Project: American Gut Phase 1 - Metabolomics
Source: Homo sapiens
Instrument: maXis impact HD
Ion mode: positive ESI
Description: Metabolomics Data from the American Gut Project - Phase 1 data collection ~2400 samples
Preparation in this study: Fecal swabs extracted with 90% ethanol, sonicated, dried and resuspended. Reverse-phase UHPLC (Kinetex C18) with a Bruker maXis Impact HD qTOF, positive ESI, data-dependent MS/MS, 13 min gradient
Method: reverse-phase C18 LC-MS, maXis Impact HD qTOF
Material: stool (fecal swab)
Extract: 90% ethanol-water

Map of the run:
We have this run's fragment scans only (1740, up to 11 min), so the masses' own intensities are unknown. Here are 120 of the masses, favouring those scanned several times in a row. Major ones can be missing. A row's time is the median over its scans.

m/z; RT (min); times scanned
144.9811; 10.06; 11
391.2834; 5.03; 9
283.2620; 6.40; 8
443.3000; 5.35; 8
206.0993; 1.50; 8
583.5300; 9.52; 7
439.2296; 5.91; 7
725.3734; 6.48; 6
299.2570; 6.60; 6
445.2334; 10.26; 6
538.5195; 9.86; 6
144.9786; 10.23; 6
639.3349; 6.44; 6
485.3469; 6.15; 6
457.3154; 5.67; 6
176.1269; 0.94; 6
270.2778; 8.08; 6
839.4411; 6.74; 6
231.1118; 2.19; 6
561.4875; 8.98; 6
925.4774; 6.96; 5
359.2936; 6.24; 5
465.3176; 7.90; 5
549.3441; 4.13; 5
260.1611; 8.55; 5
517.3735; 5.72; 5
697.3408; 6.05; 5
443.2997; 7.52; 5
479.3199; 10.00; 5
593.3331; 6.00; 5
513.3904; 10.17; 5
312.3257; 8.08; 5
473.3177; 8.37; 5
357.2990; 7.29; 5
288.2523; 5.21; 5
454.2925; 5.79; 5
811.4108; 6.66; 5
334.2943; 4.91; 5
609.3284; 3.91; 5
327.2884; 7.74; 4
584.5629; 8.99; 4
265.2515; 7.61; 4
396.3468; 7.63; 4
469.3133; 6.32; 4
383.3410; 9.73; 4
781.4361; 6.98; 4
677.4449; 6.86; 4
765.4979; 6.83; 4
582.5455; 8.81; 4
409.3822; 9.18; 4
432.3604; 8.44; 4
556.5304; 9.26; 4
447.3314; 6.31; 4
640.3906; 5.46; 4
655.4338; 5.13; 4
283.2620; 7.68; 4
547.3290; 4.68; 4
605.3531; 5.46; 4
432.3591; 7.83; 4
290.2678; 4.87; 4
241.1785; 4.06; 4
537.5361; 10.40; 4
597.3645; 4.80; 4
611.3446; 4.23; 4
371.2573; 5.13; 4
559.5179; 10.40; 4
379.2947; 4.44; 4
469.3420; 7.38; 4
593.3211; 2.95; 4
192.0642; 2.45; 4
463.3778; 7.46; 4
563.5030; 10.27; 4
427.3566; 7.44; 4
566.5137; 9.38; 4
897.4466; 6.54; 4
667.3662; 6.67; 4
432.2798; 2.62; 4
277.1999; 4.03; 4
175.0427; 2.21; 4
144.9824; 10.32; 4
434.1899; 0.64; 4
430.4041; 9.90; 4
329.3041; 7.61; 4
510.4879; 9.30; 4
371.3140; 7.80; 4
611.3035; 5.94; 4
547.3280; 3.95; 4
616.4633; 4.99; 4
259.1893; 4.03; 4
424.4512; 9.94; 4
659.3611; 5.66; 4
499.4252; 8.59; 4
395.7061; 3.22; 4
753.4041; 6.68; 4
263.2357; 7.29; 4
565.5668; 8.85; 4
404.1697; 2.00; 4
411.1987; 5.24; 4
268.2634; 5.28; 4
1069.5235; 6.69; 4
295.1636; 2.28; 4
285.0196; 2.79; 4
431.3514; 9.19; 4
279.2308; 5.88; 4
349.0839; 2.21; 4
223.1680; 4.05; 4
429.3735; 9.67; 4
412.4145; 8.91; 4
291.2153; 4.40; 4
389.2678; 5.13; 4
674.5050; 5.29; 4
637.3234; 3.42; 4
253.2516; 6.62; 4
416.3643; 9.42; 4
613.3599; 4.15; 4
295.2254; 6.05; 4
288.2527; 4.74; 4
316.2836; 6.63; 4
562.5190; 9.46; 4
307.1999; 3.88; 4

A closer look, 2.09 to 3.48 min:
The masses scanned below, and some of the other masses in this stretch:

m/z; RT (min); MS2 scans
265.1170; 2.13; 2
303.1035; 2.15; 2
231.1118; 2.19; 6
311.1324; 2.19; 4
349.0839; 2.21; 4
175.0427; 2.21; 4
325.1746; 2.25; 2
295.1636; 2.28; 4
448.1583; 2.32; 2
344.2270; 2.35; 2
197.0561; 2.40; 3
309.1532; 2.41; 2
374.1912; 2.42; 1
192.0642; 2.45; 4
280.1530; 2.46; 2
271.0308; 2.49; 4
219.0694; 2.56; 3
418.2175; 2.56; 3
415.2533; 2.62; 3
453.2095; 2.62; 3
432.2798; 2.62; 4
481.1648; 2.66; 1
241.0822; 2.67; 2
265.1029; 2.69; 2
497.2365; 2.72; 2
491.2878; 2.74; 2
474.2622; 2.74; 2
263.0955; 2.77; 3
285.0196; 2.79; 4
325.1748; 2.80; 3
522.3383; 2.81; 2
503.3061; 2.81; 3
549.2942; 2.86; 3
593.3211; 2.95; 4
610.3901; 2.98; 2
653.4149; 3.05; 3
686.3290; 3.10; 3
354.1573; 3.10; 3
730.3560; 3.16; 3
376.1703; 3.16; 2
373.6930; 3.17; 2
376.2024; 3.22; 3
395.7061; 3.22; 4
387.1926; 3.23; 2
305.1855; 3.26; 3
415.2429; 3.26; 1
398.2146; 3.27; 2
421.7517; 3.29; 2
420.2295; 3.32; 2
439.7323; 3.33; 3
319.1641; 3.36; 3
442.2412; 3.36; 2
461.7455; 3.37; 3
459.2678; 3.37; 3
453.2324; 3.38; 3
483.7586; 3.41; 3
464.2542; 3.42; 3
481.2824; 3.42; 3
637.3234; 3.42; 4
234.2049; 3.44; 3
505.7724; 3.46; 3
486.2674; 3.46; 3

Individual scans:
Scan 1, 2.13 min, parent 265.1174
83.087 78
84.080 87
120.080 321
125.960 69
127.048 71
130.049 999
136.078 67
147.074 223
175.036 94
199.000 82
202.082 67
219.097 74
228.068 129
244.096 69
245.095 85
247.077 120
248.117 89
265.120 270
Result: Tentatively Phenylacetylglutamine, NC(=O)CCC(NC(=O)Cc1ccccc1)C(=O)O (C13H16N2O4, [M+H]+). (p = 0.56). Likely class: Carboxylic acids and derivatives.
Peaks: 147.074 C5H11N2O3+; 130.049 C5H8NO3+; 127.048 C5H7N2O2+; 120.080 C8H10N+; 84.080 C5H10N+
Chance of each structure for C13H16N2O4 [M+H]+: Phenylacetylglutamine, NC(=O)CCC(NC(=O)Cc1ccccc1)C(=O)O: 0.56; something else: 0.44

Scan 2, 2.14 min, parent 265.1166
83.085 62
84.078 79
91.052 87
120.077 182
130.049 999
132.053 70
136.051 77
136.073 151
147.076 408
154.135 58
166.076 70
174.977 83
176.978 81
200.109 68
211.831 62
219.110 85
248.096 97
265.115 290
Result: Tentatively Phenylacetylglutamine, NC(=O)CCC(NC(=O)Cc1ccccc1)C(=O)O (C13H16N2O4, [M+H]+). (p = 0.56). Likely class: Carboxylic acids and derivatives.
Peaks: 265.115 C13H17N2O4+ precursor; 219.110 C12H15N2O2+ (loss of CH2O2); 147.076 C5H11N2O3+; 130.049 C5H8NO3+; 83.085 C6H11+
Chance of each structure for C13H16N2O4 [M+H]+: Phenylacetylglutamine, NC(=O)CCC(NC(=O)Cc1ccccc1)C(=O)O: 0.56; something else: 0.44

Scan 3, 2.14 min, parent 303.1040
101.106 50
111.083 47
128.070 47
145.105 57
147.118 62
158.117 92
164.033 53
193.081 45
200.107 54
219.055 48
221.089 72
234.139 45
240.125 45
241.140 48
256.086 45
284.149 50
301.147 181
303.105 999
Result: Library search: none. Formula: undetermined. Small ions: 101.106 C5H13N2+.

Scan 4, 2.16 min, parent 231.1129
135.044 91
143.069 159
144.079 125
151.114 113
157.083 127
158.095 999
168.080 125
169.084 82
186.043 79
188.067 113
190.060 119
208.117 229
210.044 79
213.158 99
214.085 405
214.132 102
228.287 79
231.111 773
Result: Likely formula C13H14N2O2 ([M+H]+, ion C13H15N2O2+). (p = 0.80).
Peaks: 231.111 C13H15N2O2+ precursor; 214.085 C13H12NO2+ (loss of NH3); 168.080 C12H10N+ (loss of CH5NO2); 158.095 C11H12N+ (loss of C2H3NO2); 144.079 C10H10N+ (loss of C3H5NO2); 135.044 C8H7O2+ (loss of C5H8N2)
Chance of each structure for C13H14N2O2 [M+H]+: Tetrahydroharman-3-carboxylic acid, CC1NC(C(=O)O)Cc2c1[nH]c1ccccc21: 0.23; something else: 0.77

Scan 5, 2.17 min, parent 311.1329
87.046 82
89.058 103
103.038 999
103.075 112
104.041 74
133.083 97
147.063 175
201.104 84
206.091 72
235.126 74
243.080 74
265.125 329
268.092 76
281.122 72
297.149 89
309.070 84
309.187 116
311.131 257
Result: Tentative composition C12H23O9+. (p = 0.55).
Peaks: 311.131 C12H23O9+ precursor; 281.122 C11H21O8+ (loss of CH2O); 265.125 C11H21O7+ (loss of CH2O2); 147.063 C6H11O4+; 103.075 C5H11O2+; 103.038 C4H7O3+; 89.058 C4H9O2+

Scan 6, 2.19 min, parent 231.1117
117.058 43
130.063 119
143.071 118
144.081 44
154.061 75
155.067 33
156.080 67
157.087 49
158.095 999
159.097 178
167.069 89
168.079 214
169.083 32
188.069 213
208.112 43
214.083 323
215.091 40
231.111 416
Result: Likely Tetrahydroharman-3-carboxylic acid, CC1NC(C(=O)O)Cc2c1[nH]c1ccccc21 (C13H14N2O2, [M+H]+). (p = 0.72). Likely class: Harmala alkaloids.
Peaks: 231.111 C13H15N2O2+ precursor; 188.069 C11H10NO2+ (loss of C2H5N); 168.079 C12H10N+ (loss of CH5NO2); 158.095 C11H12N+ (loss of C2H3NO2); 156.080 C11H10N+ (loss of C2H5NO2); 144.081 C10H10N+ (loss of C3H5NO2); 130.063 C9H8N+ indolylmethyl (quinolinium)
Chance of each structure for C13H14N2O2 [M+H]+: Tetrahydroharman-3-carboxylic acid, CC1NC(C(=O)O)Cc2c1[nH]c1ccccc21: 0.72; something else: 0.28

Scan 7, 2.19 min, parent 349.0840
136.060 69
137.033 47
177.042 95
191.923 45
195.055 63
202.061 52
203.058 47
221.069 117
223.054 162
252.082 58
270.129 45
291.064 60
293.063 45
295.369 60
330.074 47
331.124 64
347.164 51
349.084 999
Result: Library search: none. Ranked ion formulas (unconfirmed): C16H17N2O5S+, score 0.24.

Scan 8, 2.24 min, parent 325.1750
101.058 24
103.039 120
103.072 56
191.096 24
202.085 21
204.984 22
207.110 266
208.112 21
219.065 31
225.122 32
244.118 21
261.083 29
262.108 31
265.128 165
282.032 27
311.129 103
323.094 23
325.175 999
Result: Likely formula C16H24N2O5 ([M+H]+, ion C16H25N2O5+). A better scan would help confirm this. (p = 0.70).
Peaks: 325.175 C16H25N2O5+ precursor; 225.122 C11H17N2O3+; 207.110 C11H15N2O2+; 103.039 C4H7O3+

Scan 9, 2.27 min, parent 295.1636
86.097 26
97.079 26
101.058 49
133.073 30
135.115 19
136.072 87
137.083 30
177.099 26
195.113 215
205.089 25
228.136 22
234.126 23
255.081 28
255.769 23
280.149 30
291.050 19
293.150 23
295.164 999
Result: Likely formula C15H22N2O4 ([M+H]+, ion C15H23N2O4+). A better scan would help confirm this. (p = 0.85).
Peaks: 295.164 C15H23N2O4+ precursor; 195.113 C10H15N2O2+; 135.115 C10H15+; 101.058 C5H9O2+; 86.097 C5H12N+

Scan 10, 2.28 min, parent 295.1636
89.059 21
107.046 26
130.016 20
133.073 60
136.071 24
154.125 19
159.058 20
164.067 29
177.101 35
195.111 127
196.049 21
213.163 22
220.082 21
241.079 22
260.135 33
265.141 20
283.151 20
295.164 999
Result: Ion formula C15H23N2O4+; adduct and structure open. A better scan would help confirm this.

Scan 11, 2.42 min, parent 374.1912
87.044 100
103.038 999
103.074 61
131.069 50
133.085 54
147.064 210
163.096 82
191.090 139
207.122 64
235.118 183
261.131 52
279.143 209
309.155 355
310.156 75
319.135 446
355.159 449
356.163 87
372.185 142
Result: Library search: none. Formula: undetermined. Small ions: 103.038 C4H7O3+, 87.044 C4H7O2+.

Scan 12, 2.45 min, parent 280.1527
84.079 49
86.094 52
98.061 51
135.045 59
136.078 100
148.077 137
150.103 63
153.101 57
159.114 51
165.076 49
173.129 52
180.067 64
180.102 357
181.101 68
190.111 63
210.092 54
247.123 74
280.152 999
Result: Tentative composition C15H22NO4+. A better scan would help confirm this.

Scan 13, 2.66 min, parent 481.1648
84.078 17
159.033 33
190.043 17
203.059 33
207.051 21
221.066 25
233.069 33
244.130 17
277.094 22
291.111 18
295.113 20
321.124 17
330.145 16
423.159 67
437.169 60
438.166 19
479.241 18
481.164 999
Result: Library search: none. Formula: undetermined.

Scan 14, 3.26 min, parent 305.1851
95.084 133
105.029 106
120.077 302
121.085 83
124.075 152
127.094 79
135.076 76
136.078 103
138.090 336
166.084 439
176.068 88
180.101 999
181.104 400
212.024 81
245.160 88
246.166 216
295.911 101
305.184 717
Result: Ion formula C17H25N2O3+; adduct and structure open. (p = 0.98).
Peaks: 305.184 C17H25N2O3+ precursor; 180.101 C10H14NO2+; 176.068 C10H10NO2+; 166.084 C9H12NO2+; 138.090 C8H12NO+; 135.076 C4H11N2O3+; 124.075 C7H10NO+; 121.085 C5H13O3+; 105.029 C2H5N2O3+; 95.084 C7H11+

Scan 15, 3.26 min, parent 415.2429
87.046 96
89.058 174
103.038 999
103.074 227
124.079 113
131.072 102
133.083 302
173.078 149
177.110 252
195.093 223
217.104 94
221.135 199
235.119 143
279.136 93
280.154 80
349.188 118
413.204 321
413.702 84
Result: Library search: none. Formula: undetermined. Small ions: 103.038 C4H7O3+, 89.058 C4H9O2+. Often a marker: 89.058 (polyethylene glycol unit); isomers are possible.

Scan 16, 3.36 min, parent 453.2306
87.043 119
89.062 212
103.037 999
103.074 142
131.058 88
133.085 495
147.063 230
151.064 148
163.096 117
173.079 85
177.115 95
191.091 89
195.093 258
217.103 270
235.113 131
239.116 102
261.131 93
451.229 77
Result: Ion formula C20H37O11+; adduct and structure open. (p = 0.90).
Peaks: 261.131 C12H21O6+; 191.091 C8H15O5+; 173.079 C8H13O4+; 163.096 C7H15O4+; 147.063 C6H11O4+; 133.085 C6H13O3+; 103.074 C5H11O2+; 103.037 C4H7O3+; 87.043 C4H7O2+

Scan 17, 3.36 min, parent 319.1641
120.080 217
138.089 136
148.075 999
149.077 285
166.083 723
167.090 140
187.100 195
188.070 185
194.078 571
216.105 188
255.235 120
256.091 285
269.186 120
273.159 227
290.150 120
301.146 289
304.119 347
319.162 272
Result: Tentative composition C17H23N2O4+. Much of the strong signal is not assigned to this ion.

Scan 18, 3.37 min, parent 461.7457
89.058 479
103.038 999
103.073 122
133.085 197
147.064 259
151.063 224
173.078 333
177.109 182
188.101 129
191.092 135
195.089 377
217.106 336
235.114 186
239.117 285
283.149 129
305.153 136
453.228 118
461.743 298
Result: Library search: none. Formula: undetermined. Small ions: 103.038 C4H7O3+, 89.058 C4H9O2+. Often a marker: 89.058 (polyethylene glycol unit); isomers are possible.

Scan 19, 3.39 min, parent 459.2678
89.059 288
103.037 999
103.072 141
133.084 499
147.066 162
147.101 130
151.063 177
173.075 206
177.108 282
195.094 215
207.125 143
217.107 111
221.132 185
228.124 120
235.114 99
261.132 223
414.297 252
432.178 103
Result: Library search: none. Formula: undetermined. Small ions: 103.037 C4H7O3+, 89.059 C4H9O2+. Often a marker: 89.059 (polyethylene glycol unit); isomers are possible.

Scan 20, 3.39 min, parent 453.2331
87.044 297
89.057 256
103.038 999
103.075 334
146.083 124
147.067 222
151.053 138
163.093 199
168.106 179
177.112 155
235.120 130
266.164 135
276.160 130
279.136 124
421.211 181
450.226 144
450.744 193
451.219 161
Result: Tentative composition C20H37O11+. A better scan would help confirm this.

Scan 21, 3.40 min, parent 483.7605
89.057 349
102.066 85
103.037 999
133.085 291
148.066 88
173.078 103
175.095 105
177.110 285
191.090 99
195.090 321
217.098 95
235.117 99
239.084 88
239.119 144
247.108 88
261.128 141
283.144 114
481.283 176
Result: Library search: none. Formula: undetermined. Small ions: 103.037 C4H7O3+.

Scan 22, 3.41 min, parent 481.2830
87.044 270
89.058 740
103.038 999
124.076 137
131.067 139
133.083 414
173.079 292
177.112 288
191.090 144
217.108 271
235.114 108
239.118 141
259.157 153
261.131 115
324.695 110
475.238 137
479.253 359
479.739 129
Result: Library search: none. Formula: undetermined. Small ions: 103.038 C4H7O3+, 89.058 C4H9O2+, 87.044 C4H7O2+. Often a marker: 89.058 (polyethylene glycol unit); isomers are possible.

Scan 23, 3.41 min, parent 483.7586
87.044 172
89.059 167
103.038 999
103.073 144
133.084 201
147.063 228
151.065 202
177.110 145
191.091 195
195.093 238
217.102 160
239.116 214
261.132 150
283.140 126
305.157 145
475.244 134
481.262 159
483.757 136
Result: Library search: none. Formula: undetermined. Small ions: 103.038 C4H7O3+, 89.059 C4H9O2+, 87.044 C4H7O2+. Often a marker: 89.059 (polyethylene glycol unit); isomers are possible.

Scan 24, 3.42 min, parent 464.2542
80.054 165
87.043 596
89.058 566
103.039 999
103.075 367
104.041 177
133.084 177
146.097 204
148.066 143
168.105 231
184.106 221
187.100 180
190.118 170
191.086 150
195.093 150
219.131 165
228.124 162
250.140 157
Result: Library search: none. Formula: undetermined. Small ions: 103.039 C4H7O3+, 89.058 C4H9O2+, 87.043 C4H7O2+. Often a marker: 89.058 (polyethylene glycol unit); isomers are possible.

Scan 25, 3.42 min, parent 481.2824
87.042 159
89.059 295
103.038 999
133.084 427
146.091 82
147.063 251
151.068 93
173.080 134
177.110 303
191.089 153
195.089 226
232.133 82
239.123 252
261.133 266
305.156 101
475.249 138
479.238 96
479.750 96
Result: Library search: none. Formula: undetermined. Small ions: 146.091 C5H12N3O2+, 103.038 C4H7O3+, 89.059 C4H9O2+, 87.042 C4H7O2+. Often a marker: 89.059 (polyethylene glycol unit); isomers are possible.

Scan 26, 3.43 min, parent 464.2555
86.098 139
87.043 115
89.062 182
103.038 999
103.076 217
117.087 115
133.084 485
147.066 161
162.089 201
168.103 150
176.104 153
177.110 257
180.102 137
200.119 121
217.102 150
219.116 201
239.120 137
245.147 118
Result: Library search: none. Formula: undetermined. Small ions: 103.038 C4H7O3+, 87.043 C4H7O2+.

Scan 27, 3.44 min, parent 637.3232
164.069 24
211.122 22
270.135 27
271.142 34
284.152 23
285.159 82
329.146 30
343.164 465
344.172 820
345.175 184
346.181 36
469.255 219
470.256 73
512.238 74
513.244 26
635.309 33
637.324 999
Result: Tentative composition C34H45N4O8+. This ion alone may not settle the call. (p = 0.56).
Peaks: 637.324 C34H45N4O8+ precursor; 344.172 C22H22N3O+; 285.159 C17H21N2O2+; 271.142 C16H19N2O2+

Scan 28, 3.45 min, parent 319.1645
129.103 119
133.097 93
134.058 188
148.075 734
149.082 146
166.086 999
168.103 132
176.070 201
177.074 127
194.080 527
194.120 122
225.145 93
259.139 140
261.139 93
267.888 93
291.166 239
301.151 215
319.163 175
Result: Likely formula C17H22N2O4 ([M+H]+, ion C17H23N2O4+). (p = 0.85).
Peaks: 319.163 C17H23N2O4+ precursor; 301.151 C17H21N2O3+ (loss of H2O); 291.166 C16H23N2O3+ (loss of CO); 194.080 C10H12NO3+; 176.070 C10H10NO2+; 166.086 C9H12NO2+; 148.075 C9H10NO+; 134.058 C8H8NO+; 133.097 C5H13N2O2+
Chance of each structure for C17H22N2O4 [M+H]+: CCc1c(Cc2[nH]c(C(=O)O)c(C)c2CC)[nH]c(C(=O)O)c1C: 0.10; something else: 0.90

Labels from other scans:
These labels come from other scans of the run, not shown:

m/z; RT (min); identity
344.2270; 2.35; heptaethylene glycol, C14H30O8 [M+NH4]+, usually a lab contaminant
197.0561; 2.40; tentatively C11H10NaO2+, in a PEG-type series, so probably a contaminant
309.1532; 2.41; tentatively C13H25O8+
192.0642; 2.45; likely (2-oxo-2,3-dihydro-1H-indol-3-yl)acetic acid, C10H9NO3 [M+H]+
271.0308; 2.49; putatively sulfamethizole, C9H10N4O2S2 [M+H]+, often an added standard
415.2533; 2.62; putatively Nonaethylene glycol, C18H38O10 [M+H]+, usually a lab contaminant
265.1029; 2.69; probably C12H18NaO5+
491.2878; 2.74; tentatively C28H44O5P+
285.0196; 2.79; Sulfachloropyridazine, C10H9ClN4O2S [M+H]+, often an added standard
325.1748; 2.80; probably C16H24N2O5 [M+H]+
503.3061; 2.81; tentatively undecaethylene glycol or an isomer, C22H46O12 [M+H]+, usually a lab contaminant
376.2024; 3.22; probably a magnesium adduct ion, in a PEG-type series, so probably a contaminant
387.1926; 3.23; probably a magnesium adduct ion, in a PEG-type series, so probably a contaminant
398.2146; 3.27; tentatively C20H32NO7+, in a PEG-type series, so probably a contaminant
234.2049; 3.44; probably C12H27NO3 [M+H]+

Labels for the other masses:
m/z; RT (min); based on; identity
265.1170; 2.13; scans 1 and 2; tentatively Phenylacetylglutamine, C13H16N2O4 [M+H]+
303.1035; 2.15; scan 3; unknown
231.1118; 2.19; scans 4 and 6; likely Tetrahydroharman-3-carboxylic acid, C13H14N2O2 [M+H]+
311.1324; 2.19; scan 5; tentatively C12H23O9+
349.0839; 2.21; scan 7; unknown
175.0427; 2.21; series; probably a PEG-type polymer or detergent, one of a series 44.026 Da apart in neutral mass
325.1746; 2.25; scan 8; probably C16H24N2O5 [M+H]+
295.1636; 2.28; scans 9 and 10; probably C15H22N2O4 [M+H]+
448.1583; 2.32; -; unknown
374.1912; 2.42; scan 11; unknown
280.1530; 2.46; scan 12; tentatively C15H22NO4+
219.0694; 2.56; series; probably a PEG-type polymer or detergent, one of a series 44.026 Da apart in neutral mass
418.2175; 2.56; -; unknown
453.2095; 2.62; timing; probably [M+K]+ of the molecule that gives 415.2533 (putatively Nonaethylene glycol), usually a lab contaminant
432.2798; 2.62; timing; probably [M+NH4]+ of the molecule that gives 415.2533 (putatively Nonaethylene glycol), usually a lab contaminant
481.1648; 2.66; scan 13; unknown
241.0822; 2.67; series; probably a PEG-type polymer or detergent, one of a series 44.026 Da apart in neutral mass
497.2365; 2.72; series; probably a PEG-type polymer or detergent, one of a series 44.026 Da apart in neutral mass
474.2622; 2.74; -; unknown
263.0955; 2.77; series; probably a PEG-type polymer or detergent, one of a series 44.026 Da apart in neutral mass
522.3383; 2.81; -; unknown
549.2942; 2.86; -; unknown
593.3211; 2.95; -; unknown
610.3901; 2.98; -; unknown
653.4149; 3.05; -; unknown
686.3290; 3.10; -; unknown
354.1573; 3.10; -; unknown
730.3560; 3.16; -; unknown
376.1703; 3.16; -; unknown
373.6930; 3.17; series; probably a PEG-type polymer or detergent, one of a series 44.026 Da apart in neutral mass
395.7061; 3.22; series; probably a PEG-type polymer or detergent, one of a series 44.026 Da apart in neutral mass
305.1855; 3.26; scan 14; C17H25N2O3+
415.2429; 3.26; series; probably a PEG-type polymer or detergent, one of a series 44.026 Da apart in neutral mass
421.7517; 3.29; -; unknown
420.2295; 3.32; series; probably a PEG-type polymer or detergent, one of a series 44.026 Da apart in neutral mass
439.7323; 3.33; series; probably a PEG-type polymer or detergent, one of a series 44.026 Da apart in neutral mass
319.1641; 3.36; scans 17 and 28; probably C17H22N2O4 [M+H]+
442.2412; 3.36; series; probably a PEG-type polymer or detergent, one of a series 44.026 Da apart in neutral mass
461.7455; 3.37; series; probably a PEG-type polymer or detergent, one of a series 44.026 Da apart in neutral mass
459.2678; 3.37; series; probably a PEG-type polymer or detergent, one of a series 44.026 Da apart in neutral mass
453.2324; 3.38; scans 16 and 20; C20H37O11+, in a PEG-type series, so probably a contaminant
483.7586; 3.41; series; probably a PEG-type polymer or detergent, one of a series 44.026 Da apart in neutral mass
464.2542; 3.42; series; probably a PEG-type polymer or detergent, one of a series 44.026 Da apart in neutral mass
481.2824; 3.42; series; probably a PEG-type polymer or detergent, one of a series 44.026 Da apart in neutral mass
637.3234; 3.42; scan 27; tentatively C34H45N4O8+
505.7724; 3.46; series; probably a PEG-type polymer or detergent, one of a series 44.026 Da apart in neutral mass
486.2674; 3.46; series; probably a PEG-type polymer or detergent, one of a series 44.026 Da apart in neutral mass

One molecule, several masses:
- At 2.62 min, 3 masses probably come from one molecule, putatively Nonaethylene glycol (C18H38O10), usually a lab contaminant: 415.2533 [M+H]+, 432.2798 [M+NH4]+ and 453.2095 [M+K]+.